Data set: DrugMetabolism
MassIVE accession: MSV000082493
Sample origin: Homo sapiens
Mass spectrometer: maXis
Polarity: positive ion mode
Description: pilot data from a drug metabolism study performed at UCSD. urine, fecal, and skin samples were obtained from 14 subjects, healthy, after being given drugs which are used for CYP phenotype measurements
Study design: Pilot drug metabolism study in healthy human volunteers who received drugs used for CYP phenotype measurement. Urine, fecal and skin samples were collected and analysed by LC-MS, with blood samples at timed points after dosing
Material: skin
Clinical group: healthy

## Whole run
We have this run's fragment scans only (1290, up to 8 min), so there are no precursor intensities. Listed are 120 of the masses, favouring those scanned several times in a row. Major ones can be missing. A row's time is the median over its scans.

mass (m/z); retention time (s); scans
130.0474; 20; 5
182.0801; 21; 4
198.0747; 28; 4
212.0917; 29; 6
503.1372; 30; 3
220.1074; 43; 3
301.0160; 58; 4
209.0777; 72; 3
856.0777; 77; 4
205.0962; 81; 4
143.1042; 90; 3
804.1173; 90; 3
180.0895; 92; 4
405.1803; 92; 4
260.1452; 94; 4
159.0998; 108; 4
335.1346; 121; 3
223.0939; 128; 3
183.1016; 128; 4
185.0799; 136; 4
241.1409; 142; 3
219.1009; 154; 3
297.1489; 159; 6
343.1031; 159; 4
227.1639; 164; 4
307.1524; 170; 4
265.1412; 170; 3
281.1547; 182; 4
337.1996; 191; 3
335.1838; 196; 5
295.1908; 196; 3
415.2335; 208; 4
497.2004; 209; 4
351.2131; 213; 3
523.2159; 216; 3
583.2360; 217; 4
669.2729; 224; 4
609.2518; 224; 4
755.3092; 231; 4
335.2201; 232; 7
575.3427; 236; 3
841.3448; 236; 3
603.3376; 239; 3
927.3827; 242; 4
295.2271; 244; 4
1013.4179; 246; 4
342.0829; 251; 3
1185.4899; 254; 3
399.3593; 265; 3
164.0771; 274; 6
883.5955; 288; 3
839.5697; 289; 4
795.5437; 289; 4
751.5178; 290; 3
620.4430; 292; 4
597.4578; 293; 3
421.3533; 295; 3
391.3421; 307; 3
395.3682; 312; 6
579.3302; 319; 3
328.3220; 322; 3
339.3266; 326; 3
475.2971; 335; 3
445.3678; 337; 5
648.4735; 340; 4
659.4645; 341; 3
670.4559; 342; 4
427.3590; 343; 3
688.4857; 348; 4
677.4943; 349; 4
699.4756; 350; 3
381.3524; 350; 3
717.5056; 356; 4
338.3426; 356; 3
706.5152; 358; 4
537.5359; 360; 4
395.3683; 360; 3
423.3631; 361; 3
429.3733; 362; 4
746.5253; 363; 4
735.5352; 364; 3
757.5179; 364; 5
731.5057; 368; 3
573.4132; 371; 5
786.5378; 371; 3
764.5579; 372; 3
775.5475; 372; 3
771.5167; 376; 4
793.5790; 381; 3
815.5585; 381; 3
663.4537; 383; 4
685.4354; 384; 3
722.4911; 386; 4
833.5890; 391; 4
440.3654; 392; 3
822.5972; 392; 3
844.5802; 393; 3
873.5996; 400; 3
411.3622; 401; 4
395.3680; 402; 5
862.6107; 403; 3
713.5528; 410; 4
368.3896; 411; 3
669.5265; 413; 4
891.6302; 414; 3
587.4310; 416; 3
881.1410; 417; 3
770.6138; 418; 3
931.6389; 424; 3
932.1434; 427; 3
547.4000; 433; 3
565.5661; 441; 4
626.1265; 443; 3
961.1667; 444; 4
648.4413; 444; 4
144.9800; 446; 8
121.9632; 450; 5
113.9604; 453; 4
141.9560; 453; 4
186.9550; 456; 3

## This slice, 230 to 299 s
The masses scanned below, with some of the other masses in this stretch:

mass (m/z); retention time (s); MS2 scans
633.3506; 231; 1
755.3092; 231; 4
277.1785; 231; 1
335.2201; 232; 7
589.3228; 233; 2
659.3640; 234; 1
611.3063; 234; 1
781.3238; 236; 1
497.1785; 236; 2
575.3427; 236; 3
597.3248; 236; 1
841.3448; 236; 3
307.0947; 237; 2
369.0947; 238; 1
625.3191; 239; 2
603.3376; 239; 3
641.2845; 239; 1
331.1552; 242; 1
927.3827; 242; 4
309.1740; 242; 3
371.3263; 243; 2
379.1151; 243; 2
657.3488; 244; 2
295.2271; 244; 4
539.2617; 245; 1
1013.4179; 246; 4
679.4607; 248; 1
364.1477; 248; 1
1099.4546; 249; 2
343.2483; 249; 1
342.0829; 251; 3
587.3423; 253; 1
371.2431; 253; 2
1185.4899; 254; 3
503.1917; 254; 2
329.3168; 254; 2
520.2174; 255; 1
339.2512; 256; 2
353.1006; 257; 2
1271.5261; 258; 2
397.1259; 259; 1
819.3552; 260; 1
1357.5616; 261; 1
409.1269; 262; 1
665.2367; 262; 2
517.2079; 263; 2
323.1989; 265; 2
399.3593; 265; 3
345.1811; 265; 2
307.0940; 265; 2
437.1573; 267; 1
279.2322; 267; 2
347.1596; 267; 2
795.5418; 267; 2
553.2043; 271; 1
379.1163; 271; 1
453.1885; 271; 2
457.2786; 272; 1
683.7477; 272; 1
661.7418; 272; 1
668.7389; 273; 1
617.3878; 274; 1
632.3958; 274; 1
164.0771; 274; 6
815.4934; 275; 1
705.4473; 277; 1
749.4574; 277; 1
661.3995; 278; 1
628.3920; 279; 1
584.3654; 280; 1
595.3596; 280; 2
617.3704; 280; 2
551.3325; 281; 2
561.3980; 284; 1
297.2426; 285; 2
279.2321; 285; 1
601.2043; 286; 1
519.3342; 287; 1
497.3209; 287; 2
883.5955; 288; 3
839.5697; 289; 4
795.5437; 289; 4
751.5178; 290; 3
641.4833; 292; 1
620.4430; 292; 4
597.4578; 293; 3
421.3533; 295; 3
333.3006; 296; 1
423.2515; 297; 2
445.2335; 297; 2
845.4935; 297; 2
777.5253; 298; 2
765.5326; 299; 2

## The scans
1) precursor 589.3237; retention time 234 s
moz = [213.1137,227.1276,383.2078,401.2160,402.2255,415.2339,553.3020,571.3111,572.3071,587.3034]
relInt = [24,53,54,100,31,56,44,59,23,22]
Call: Tentative composition C29H49O12+.
Peak formulas, by exact mass:
- 571.3111 C29H47O11+
- 553.3020 C29H45O10+
- 415.2339 C21H35O8+
- 401.2160 C20H33O8+
- 383.2078 C20H31O7+
- 227.1276 C12H19O4+

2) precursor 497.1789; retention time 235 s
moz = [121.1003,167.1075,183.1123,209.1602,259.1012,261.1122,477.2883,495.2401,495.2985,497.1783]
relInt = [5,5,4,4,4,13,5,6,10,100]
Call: Composition C25H30NaO9+; not identified further. A better scan would help confirm this.

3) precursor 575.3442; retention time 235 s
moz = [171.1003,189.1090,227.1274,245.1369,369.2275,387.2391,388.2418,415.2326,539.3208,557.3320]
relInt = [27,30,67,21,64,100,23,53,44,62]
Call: Tentative composition C29H51O11+.
Peak formulas, by exact mass:
- 557.3320 C29H49O10+
- 539.3208 C29H47O9+
- 415.2326 C21H35O8+
- 387.2391 C20H35O7+
- 369.2275 C20H33O6+
- 245.1369 C12H21O5+
- 227.1274 C12H19O4+
- 171.1003 C9H15O3+

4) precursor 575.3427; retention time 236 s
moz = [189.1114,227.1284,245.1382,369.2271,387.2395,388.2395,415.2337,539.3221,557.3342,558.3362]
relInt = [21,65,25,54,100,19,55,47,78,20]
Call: Tentative composition C29H51O11+.
Peak formulas, by exact mass:
- 557.3342 C29H49O10+
- 539.3221 C29H47O9+
- 415.2337 C21H35O8+
- 387.2395 C20H35O7+
- 369.2271 C20H33O6+
- 245.1382 C12H21O5+
- 227.1284 C12H19O4+
- 189.1114 C9H17O4+

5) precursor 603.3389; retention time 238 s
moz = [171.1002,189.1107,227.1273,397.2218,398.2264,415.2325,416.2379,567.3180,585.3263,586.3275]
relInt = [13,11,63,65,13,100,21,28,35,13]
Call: Tentative composition C30H51O12+.
Peak formulas, by exact mass:
- 585.3263 C30H49O11+
- 567.3180 C30H47O10+
- 415.2325 C21H35O8+
- 397.2218 C21H33O7+
- 227.1273 C12H19O4+
- 189.1107 C9H17O4+
- 171.1002 C9H15O3+

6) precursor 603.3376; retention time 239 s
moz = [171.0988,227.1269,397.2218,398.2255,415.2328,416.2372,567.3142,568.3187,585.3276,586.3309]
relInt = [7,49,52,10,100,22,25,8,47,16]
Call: Tentative composition C30H51O12+.
Peak formulas, by exact mass:
- 585.3276 C30H49O11+
- 567.3142 C30H47O10+
- 415.2328 C21H35O8+
- 397.2218 C21H33O7+
- 227.1269 C12H19O4+

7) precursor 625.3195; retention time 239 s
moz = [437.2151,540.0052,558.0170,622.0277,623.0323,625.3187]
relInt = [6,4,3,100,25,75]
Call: Tentative composition C30H50NaO12+. This ion alone may not settle the call. Some main peaks are unassigned, so the spectrum may be mixed.

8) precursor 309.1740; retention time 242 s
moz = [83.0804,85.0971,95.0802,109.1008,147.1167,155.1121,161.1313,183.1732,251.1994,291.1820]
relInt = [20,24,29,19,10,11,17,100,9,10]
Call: Fragments with one fitting formula: 147.1167 C11H15+. No confident formula. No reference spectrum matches.

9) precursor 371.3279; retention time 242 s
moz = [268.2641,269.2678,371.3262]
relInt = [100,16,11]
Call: Tentative composition C21H43N2O3+.
Peak formulas, by exact mass:
- 371.3262 precursor
- 268.2641 C17H34NO+

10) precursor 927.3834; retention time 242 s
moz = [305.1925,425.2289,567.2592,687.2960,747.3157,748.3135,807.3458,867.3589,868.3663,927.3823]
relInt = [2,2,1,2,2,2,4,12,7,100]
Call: Precursor loses C2H4O2 to 867.3589, C6H12O6 to 747.3157. No confident formula. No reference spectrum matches.

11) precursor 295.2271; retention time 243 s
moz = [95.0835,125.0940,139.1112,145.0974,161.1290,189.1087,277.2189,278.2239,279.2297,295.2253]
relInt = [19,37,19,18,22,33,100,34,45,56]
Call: Composition C18H31O3+; not identified further.

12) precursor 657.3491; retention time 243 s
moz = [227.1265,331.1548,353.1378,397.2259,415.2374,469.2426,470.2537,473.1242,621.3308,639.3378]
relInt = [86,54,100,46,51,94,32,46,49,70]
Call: Precursor loses H2O to 639.3378. Ranked ion formulas (unconfirmed): C34H49N4O9+, score 0.19. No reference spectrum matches.

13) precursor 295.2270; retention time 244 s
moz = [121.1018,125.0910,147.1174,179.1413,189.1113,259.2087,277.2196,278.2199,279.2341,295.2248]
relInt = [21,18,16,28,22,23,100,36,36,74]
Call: Composition C18H31O3+; not identified further.

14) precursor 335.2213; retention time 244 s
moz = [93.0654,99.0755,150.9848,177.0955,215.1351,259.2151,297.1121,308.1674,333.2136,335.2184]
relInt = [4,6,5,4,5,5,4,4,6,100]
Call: Tentative composition C20H31O4+.

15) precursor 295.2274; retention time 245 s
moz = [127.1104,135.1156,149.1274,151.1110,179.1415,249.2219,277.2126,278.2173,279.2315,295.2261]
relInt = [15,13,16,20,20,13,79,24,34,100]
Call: Composition C18H31O3+; not identified further.

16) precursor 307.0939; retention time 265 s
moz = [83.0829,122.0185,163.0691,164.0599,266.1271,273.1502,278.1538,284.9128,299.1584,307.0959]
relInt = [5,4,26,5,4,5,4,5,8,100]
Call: Tentative composition C17H16NaO4+. A better scan would help confirm this.

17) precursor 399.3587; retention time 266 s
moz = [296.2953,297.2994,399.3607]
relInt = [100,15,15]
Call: Likely pendecamaine, CCCCCCCCCCCCCCCC(=O)NCCC[N+](C)(C)CC(=O)[O-] or a close isomer (C23H46N2O3, [M+H]+). Likely class: Carboxylic acids and derivatives.
Peak formulas, by exact mass:
- 399.3607 precursor
- 296.2953 C19H38NO+

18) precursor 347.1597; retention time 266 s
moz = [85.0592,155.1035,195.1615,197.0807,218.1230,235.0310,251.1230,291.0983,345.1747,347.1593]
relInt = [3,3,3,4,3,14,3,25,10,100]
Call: Tentative composition C14H29NaO6P+. A better scan would help confirm this.
Peak formulas, by exact mass:
- 347.1593 precursor
- 291.0983 C10H21NaO6P+
- 235.0310 C6H13NaO6P+
- 155.1035 C7H16NaO2+

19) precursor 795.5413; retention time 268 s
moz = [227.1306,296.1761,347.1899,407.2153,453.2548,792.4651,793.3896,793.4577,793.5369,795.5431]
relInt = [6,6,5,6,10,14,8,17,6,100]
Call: Tentative composition C39H80NaO14+. This ion alone may not settle the call.

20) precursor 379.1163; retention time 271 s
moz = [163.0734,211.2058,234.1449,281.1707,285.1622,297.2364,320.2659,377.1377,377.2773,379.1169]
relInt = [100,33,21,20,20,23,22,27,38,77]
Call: Tentative composition C20H20NaO6+. A better scan would help confirm this. Some main peaks are unassigned, so the spectrum may be mixed.

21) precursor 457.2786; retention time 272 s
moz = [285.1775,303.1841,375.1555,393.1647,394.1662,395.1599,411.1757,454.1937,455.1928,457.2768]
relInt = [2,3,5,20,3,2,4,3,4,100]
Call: Tentative composition C22H42NaO8+. This ion alone may not settle the call.

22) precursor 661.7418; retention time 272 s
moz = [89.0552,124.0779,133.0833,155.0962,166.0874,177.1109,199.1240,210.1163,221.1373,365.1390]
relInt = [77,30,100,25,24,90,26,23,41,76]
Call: No confident formula. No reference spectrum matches.

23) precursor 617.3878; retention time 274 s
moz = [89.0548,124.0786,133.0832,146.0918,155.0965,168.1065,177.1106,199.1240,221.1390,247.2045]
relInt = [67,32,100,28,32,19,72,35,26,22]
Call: No confident formula. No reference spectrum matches.

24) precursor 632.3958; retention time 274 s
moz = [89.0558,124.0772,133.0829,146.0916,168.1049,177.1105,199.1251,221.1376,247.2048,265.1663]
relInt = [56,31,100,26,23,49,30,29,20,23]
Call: No confident formula. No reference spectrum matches.

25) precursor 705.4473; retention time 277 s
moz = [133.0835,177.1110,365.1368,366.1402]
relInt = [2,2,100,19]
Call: Ranked ion formulas (unconfirmed): C47H61O5+, score 0.09. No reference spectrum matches.

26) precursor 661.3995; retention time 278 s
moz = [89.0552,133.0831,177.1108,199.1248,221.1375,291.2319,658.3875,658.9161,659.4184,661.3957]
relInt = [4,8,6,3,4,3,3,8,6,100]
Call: Tentative composition C30H61O15+.

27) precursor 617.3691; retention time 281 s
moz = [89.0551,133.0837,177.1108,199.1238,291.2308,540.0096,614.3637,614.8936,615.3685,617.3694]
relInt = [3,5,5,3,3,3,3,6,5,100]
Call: Tentative composition C28H57O14+. A better scan would help confirm this.

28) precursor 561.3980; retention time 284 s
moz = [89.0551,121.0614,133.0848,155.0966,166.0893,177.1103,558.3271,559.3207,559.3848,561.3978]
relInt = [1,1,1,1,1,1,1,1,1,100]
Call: Tentative composition C28H58NaO9+.

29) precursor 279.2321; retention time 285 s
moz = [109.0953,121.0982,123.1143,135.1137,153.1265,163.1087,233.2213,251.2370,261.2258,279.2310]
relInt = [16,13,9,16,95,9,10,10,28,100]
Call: Tentative composition C18H31O2+.
Peak formulas, by exact mass:
- 279.2310 precursor
- 251.2370 C17H31O+
- 153.1265 C10H17O+

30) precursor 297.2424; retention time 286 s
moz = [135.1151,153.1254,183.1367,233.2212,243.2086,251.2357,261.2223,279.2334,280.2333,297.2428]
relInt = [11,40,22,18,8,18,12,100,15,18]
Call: Ion C18H33O3+, likely [M+H]+ of C18H32O3; structure open.
Peak formulas, by exact mass:
- 297.2428 precursor
- 279.2334 C18H31O2+
- 261.2223 C18H29O+
- 251.2357 C17H31O+
- 243.2086 C18H27+
- 183.1367 C11H19O2+
- 153.1254 C10H17O+
- 135.1151 C10H15+

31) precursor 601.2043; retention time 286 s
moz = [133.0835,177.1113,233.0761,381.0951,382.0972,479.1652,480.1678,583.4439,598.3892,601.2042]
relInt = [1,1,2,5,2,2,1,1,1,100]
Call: Tentative composition C25H38NaO15+. The call may need more than this one scan.

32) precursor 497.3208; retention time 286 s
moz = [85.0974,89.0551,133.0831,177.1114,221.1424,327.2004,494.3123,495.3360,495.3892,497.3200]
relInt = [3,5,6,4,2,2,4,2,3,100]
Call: No confident formula. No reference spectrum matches.

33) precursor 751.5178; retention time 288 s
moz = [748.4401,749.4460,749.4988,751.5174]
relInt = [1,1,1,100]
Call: Composition C37H76NaO13+; not identified further. This ion alone may not settle the call.

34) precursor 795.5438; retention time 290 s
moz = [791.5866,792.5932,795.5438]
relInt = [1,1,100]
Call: Tentative composition C39H80NaO14+. This ion alone may not settle the call.

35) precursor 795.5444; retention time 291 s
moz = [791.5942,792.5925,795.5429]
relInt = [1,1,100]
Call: Tentative composition C39H80NaO14+. This ion alone may not settle the call.

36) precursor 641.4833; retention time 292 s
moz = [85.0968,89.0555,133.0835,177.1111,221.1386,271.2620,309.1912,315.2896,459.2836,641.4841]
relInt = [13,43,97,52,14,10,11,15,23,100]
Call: Tentative composition C33H69O11+. A better scan would help confirm this.

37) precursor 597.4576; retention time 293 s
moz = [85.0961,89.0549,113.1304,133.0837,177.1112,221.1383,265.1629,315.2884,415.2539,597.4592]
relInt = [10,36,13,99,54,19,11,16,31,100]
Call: Ion C31H65O10+, likely [M+H]+ of C31H64O10; structure open. Likely class: Organooxygen compounds.
Peak formulas, by exact mass:
- 597.4592 precursor
- 415.2539 C18H39O10+
- 315.2884 C19H39O3+
- 265.1629 C12H25O6+
- 221.1383 C10H21O5+
- 177.1112 C8H17O4+
- 133.0837 C6H13O3+
- 113.1304 C8H17+
Possible structures for C31H64O10 [M+H]+ (probability):
- 35% CCCCCCCCCCCCCOCCOCCOCCOCCOCCOCCOCCOCCOCCO
- 4% CCCCCCCCCCC(C)COCCOCCOCCOCCOCCOCCOCCOCCOCCO
- 4% CC(C)CCCCCCCCCCOCCOCCOCCOCCOCCOCCOCCOCCOCCO
- 3% CCCCCCCC(CCCCC)OCCOCCOCCOCCOCCOCCOCCOCCOCCO
- 54% other

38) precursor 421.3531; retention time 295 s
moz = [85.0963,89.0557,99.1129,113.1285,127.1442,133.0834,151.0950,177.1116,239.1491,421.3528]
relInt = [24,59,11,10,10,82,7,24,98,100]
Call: Composition C23H49O6+; not identified further. A better scan would help confirm this.

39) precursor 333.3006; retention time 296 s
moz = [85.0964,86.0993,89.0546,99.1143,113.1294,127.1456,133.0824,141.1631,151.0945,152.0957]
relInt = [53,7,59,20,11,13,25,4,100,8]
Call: Tentative composition C19H41O4+. A better scan would help confirm this. Some main peaks are unassigned, so the spectrum may be mixed.

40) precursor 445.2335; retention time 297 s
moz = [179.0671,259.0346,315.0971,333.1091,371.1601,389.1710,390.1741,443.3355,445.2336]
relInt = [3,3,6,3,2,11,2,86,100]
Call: Tentative composition C20H39NaO7P+.

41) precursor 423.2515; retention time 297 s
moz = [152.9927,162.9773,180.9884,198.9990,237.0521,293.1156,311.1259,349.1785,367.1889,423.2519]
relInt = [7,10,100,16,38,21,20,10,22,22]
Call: Likely dibutyl 2-dibutoxyphosphorylbutanedioate, CCCCOC(=O)CC(C(=O)OCCCC)P(=O)(OCCCC)OCCCC (C20H39O7P, [M+H]+).
Peak formulas, by exact mass:
- 423.2519 precursor
- 367.1889 C16H32O7P+
- 349.1785 C16H30O6P+
- 311.1259 C12H24O7P+
- 293.1156 C12H22O6P+
- 237.0521 C8H14O6P+
- 198.9990 C4H8O7P+
- 180.9884 C4H6O6P+
- 162.9773 C4H4O5P+
- 152.9927 C3H6O5P+
Possible structures for C20H39O7P [M+H]+ (probability):
- 76% dibutyl 2-dibutoxyphosphorylbutanedioate, CCCCOC(=O)CC(C(=O)OCCCC)P(=O)(OCCCC)OCCCC
- 24% other

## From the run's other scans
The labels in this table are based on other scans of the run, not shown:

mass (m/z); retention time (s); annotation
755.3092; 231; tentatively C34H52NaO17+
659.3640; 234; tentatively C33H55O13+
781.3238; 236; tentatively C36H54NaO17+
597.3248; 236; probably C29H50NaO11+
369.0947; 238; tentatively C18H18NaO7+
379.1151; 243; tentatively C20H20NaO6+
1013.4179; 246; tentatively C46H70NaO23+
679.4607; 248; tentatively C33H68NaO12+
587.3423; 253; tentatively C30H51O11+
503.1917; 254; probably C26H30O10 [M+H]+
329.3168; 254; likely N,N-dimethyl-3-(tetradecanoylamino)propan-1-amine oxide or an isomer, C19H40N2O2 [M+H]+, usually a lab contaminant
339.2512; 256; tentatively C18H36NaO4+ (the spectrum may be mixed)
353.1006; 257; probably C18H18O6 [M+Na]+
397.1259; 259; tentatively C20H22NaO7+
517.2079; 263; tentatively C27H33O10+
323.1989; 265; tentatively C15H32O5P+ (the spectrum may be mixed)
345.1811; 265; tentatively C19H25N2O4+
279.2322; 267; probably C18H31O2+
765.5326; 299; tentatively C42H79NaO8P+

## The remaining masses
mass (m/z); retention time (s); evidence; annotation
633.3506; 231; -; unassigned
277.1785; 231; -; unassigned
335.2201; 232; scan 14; tentatively C20H31O4+
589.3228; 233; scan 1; tentatively C29H49O12+
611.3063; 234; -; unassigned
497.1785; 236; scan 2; probably C25H30NaO9+
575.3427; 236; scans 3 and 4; tentatively C29H51O11+
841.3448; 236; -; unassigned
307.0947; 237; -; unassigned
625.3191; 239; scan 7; tentatively C30H50NaO12+ (the spectrum may be mixed)
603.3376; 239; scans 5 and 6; tentatively C30H51O12+
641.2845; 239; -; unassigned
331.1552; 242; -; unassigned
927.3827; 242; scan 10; unassigned
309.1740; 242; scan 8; unassigned
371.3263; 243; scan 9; tentatively C21H43N2O3+
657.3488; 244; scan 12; unassigned
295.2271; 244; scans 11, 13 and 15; probably C18H31O3+
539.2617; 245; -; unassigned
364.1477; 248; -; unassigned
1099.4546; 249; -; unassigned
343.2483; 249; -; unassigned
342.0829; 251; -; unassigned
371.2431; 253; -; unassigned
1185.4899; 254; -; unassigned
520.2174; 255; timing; probably [M+NH4]+ of the molecule that gives 503.1917 (C26H30O10)
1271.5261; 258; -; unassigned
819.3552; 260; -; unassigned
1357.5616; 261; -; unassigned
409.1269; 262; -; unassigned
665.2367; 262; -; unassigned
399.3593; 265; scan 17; likely pendecamaine or an isomer, C23H46N2O3 [M+H]+, usually a lab contaminant
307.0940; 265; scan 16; tentatively C17H16NaO4+
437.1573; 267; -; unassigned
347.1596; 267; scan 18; tentatively C14H29NaO6P+
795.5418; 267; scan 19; tentatively C39H80NaO14+
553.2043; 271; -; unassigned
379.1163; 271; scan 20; tentatively C20H20NaO6+ (the spectrum may be mixed)
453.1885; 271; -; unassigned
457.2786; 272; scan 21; tentatively C22H42NaO8+
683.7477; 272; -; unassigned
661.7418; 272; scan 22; unassigned
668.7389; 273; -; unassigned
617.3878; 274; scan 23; unassigned
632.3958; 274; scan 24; unassigned
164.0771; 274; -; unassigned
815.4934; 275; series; likely an ethoxylated polymer, one of a series with steps of C2H4O
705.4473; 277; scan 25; unassigned
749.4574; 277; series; likely an ethoxylated polymer, one of a series with steps of C2H4O
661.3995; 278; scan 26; tentatively C30H61O15+, in a PEG-type series, so probably a contaminant
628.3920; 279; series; likely an ethoxylated polymer, one of a series with steps of C2H4O
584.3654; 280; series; likely an ethoxylated polymer, one of a series with steps of C2H4O
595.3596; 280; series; likely an ethoxylated polymer, one of a series with steps of C2H4O
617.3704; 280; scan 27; tentatively C28H57O14+, in a PEG-type series, so probably a contaminant
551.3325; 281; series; likely an ethoxylated polymer, one of a series with steps of C2H4O
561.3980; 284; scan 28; tentatively C28H58NaO9+
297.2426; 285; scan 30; probably C18H32O3 [M+H]+
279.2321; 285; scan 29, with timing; probably [M+H-H2O]+ of the molecule that gives 297.2426 (C18H32O3)
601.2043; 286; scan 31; tentatively C25H38NaO15+
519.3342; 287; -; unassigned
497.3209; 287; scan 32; unassigned
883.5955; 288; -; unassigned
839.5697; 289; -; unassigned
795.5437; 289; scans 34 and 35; tentatively C39H80NaO14+
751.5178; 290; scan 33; probably C37H76NaO13+
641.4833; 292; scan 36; tentatively C33H69O11+
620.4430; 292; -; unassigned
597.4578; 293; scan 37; probably C31H64O10 [M+H]+
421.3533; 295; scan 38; probably C23H49O6+
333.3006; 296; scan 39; tentatively C19H41O4+ (the spectrum may be mixed)
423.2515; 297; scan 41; likely dibutyl 2-dibutoxyphosphorylbutanedioate, C20H39O7P [M+H]+, usually a lab contaminant
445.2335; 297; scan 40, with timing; probably [M+Na]+ of the molecule that gives 423.2515 (likely dibutyl 2-dibutoxyphosphorylbutanedioate), usually a lab contaminant
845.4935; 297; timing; probably [2M+H]+ of the molecule that gives 423.2515 (likely dibutyl 2-dibutoxyphosphorylbutanedioate), usually a lab contaminant
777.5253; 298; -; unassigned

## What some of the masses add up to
- At 254 s, 2 masses probably come from one molecule, C26H30O10: 503.1917 [M+H]+ and 520.2174 [M+NH4]+.
- At 285 s, 2 masses probably come from one molecule, C18H32O3: 297.2426 [M+H]+ and 279.2321 [M+H-H2O]+.
- At 297 s, 3 masses probably come from one molecule, likely dibutyl 2-dibutoxyphosphorylbutanedioate (C20H39O7P), usually a lab contaminant: 423.2515 [M+H]+, 445.2335 [M+Na]+ and 845.4935 [2M+H]+.